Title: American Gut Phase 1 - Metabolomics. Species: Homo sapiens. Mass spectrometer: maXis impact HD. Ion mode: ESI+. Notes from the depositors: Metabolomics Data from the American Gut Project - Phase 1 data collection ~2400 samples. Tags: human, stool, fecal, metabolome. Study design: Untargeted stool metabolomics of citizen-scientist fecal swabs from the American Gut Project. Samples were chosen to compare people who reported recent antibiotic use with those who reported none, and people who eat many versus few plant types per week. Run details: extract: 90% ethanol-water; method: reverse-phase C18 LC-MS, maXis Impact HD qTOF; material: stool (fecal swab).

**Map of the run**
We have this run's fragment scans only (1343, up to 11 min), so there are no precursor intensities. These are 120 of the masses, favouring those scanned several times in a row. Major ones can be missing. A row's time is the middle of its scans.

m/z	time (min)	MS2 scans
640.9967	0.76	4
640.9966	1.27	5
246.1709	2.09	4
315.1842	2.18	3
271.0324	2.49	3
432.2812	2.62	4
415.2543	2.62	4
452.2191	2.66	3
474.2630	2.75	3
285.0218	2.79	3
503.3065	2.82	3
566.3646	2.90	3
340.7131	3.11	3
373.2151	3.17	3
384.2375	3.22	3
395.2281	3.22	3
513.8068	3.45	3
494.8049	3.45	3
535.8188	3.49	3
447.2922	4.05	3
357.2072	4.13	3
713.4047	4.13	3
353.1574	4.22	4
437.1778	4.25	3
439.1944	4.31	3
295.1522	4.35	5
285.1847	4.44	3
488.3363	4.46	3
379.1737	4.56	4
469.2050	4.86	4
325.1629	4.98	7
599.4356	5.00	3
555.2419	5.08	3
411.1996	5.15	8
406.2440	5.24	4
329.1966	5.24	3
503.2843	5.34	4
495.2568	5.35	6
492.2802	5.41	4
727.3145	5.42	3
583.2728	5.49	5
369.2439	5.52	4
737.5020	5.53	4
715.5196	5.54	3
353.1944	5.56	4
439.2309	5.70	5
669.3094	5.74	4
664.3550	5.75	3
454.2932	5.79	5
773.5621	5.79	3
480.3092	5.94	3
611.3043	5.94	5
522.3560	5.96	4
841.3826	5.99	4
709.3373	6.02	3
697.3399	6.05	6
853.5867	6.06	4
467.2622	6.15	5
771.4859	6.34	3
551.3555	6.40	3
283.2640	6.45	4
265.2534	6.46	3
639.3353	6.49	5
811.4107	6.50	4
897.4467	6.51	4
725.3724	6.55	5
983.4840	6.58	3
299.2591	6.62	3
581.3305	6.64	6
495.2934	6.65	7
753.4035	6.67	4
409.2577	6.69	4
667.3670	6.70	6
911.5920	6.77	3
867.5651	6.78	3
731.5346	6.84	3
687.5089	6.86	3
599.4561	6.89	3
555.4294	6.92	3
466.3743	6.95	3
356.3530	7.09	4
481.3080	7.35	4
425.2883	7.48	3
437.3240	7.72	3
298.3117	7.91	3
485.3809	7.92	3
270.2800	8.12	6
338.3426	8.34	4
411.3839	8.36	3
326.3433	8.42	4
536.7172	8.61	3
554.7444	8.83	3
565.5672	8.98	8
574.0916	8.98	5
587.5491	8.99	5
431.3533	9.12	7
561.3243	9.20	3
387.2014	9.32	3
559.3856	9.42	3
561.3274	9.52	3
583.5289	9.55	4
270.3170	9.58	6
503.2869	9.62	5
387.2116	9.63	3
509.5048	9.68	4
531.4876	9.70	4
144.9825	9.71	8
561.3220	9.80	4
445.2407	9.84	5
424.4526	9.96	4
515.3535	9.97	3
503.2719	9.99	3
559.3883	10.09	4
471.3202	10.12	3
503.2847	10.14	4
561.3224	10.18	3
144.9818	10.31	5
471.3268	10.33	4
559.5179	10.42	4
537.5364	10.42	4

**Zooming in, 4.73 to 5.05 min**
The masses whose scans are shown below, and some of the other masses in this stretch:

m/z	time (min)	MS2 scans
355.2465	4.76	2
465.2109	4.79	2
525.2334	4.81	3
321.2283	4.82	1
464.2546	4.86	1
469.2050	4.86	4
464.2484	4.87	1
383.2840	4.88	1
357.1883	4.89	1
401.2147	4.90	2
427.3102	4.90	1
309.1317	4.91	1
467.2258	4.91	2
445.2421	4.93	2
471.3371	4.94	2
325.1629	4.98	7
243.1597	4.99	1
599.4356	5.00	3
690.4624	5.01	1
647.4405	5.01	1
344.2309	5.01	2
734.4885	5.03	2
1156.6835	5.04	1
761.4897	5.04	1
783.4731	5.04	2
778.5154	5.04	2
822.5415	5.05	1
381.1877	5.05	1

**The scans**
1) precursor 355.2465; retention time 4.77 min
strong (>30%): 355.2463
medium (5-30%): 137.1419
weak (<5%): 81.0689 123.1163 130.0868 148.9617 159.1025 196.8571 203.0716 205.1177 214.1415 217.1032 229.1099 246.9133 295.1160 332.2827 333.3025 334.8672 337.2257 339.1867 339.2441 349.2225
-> Tentative composition C18H36NaO5+. Another ion of the same compound would help confirm this.

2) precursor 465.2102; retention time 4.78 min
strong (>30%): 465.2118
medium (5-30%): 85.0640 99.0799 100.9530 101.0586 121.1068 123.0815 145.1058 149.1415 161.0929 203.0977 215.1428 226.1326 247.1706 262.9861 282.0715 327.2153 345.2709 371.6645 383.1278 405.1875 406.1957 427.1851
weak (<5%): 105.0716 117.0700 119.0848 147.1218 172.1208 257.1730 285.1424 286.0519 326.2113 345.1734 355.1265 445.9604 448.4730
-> Tentative composition C22H34NaO9+. This scan alone may not settle the call.

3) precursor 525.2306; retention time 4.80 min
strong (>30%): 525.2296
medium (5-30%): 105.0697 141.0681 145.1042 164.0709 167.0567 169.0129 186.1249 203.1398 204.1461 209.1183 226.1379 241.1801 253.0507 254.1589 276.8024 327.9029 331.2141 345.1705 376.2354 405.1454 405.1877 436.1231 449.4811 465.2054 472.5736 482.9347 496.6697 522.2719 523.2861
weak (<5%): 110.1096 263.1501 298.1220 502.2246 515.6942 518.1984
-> Tentative composition C24H38NaO11+. This scan alone may not settle the call.

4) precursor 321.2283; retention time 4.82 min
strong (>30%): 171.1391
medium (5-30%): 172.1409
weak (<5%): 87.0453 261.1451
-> Composition C16H33O6+; not identified further. This scan alone may not settle the call.

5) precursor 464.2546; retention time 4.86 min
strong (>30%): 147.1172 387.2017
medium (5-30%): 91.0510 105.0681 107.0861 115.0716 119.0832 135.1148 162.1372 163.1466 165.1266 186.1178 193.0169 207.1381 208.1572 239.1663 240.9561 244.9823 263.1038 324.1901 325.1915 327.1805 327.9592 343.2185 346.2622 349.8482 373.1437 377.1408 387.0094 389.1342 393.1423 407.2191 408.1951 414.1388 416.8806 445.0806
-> Tentative composition C27H34N3O4+.
Structure candidates for C27H33N3O4 [M+H]+, most likely first:
- 0.14 CC(C)(C)c1ccc(COc2cccc3ccc(C(=O)NCCCCCC(=O)NO)nc23)cc1
- 0.05 CC(C)(C)c1ccc(COc2cc(C(=O)NCCCCCC(=O)NO)nc3ccccc23)cc1
- 0.81 something else
Peak formulas, by exact mass:
- 91.0510 = C2H7N2O2+
- 107.0861 = C8H11+
- 147.1172 = C11H15+
- 165.1266 = C11H17O+
- 207.1381 = C13H19O2+
- 208.1572 = C12H20N2O+•
- 263.1038 = C13H15N2O4+
- 324.1901 = C16H26N3O4+
- 325.1915 = C20H25N2O2+
- 327.1805 = C20H25NO3+•

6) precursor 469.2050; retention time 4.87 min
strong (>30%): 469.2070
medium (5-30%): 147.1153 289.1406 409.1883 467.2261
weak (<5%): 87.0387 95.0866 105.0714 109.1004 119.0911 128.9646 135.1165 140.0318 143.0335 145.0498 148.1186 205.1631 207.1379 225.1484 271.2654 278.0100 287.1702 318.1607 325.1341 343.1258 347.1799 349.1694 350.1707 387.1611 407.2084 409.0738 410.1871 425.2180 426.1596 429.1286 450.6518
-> Tentative composition C21H34NaO10+. This scan alone may not settle the call.

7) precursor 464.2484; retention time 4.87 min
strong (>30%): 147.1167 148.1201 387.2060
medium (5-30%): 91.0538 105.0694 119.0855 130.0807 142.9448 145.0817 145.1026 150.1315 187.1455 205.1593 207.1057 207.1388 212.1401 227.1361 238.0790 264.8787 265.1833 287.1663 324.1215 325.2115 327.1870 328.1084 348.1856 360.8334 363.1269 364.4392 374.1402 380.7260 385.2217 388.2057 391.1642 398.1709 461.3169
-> Tentative composition C21H38NO10+. This scan alone may not settle the call.

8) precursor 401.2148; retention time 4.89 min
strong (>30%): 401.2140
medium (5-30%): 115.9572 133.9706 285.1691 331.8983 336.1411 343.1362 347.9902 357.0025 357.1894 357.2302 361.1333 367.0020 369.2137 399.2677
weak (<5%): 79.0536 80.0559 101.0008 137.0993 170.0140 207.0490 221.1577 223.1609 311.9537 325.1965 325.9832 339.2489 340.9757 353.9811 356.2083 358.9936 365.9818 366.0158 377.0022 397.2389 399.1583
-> Composition C18H34NaO8+; not identified further. This scan alone may not settle the call.

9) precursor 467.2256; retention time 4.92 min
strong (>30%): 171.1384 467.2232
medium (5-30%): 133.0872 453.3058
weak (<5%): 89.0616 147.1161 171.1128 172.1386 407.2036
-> Tentative composition C22H36NaO9+. This scan alone may not settle the call.
Peak formulas, by exact mass:
- 147.1161 = C11H15+
- 171.1384 = C10H19O2+
- 407.2036 = C20H32NaO7+ (C2H4O2 lost)
- 467.2232 = precursor

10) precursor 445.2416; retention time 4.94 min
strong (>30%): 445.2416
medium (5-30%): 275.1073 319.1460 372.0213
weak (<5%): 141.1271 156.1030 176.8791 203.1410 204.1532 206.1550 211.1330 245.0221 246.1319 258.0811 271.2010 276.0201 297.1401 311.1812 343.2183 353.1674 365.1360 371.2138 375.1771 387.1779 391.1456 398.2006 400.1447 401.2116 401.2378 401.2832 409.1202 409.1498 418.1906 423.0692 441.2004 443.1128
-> Tentative composition C20H38NaO9+. This scan alone may not settle the call.

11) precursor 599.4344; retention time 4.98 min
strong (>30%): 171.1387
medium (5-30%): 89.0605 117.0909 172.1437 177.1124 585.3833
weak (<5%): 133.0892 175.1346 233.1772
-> Tentatively PPG (10), CC(O)COC(C)COC(C)COC(C)COC(C)COC(C)COC(C)COC(C)COC(C)COC(C)CO or a related isomer (C30H62O11, [M+H]+). This scan alone may not settle the call.
Structure candidates for C30H62O11 [M+H]+, most likely first:
- 0.42 PPG (10), CC(O)COC(C)COC(C)COC(C)COC(C)COC(C)COC(C)COC(C)COC(C)COC(C)CO
- 0.14 CC(O)COC(C)COC(C)COC(C)COC(C)COCC(C)OCC(C)OCC(C)OCC(C)OCC(C)O
- 0.44 something else
Peak formulas, by exact mass:
- 89.0605 = C4H9O2+
- 117.0909 = C6H13O2+
- 171.1387 = C10H19O2+
- 177.1124 = C8H17O4+

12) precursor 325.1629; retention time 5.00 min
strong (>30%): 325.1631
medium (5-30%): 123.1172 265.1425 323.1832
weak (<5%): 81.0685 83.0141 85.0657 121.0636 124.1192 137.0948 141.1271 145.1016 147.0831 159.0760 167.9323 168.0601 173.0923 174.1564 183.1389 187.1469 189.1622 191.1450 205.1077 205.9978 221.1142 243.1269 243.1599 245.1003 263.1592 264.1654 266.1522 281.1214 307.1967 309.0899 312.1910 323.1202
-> Likely formula C15H26O6 ([M+Na]+, ion C15H26NaO6+).
Structure candidates for C15H26O6 [M+Na]+, most likely first:
- 0.08 2,2-bis(acetyloxymethyl)heptyl acetate, CCCCCC(COC(C)=O)(COC(C)=O)COC(C)=O
- 0.08 (3,6-diacetyloxy-2,4-dimethylheptyl) acetate, CC(=O)OCC(C)C(OC(C)=O)C(C)CC(C)OC(C)=O
- 0.84 something else
Peak formulas, by exact mass:
- 121.0636 = C8H9O+
- 123.1172 = C9H15+
- 145.1016 = C11H13+
- 173.0923 = C10H14NaO+
- 205.1077 = C9H17O5+
- 221.1142 = C11H18NaO3+
- 243.1599 = C13H23O4+ (C2H3NaO2 lost)
- 265.1425 = C15H21O4+
- 325.1631 = precursor

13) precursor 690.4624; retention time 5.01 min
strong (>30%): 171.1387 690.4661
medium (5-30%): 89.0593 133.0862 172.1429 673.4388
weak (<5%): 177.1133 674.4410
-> Composition C32H68NO14+; not identified further.

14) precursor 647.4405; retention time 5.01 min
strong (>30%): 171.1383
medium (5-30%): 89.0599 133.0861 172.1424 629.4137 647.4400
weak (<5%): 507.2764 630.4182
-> Low-mass fragments fit 171.1383 C10H19O2+, 133.0861 C6H13O3+, 89.0599 C4H9O2+.

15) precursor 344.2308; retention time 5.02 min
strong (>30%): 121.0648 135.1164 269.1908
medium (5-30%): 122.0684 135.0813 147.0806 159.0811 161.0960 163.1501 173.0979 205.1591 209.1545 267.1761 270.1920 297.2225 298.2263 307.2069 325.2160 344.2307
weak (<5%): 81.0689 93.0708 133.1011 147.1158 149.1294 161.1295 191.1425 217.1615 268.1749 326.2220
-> Low-mass fragments fit 135.1164 C10H15+, 121.0648 C8H9O+.

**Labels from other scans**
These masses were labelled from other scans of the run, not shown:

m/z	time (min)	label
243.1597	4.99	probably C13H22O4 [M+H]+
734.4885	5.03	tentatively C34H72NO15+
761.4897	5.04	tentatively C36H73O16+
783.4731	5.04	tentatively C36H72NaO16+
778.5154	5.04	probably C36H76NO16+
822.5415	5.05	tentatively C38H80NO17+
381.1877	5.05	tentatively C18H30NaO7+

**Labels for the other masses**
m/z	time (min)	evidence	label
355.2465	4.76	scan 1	tentatively C18H36NaO5+
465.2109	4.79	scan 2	tentatively C22H34NaO9+
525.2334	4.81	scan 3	tentatively C24H38NaO11+
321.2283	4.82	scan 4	probably C16H33O6+
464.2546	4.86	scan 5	tentatively C27H34N3O4+
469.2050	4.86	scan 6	tentatively C21H34NaO10+
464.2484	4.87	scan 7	tentatively C21H38NO10+
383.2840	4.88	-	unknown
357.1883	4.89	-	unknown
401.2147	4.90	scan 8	probably C18H34NaO8+
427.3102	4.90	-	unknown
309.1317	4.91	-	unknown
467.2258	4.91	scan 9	tentatively C22H36NaO9+
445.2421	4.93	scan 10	tentatively C20H38NaO9+
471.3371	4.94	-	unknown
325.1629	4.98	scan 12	probably C15H26O6 [M+Na]+
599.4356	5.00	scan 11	tentatively PPG (10) or an isomer, C30H62O11 [M+H]+, usually a lab contaminant
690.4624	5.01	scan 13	probably C32H68NO14+
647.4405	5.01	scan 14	unknown
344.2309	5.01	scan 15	unknown
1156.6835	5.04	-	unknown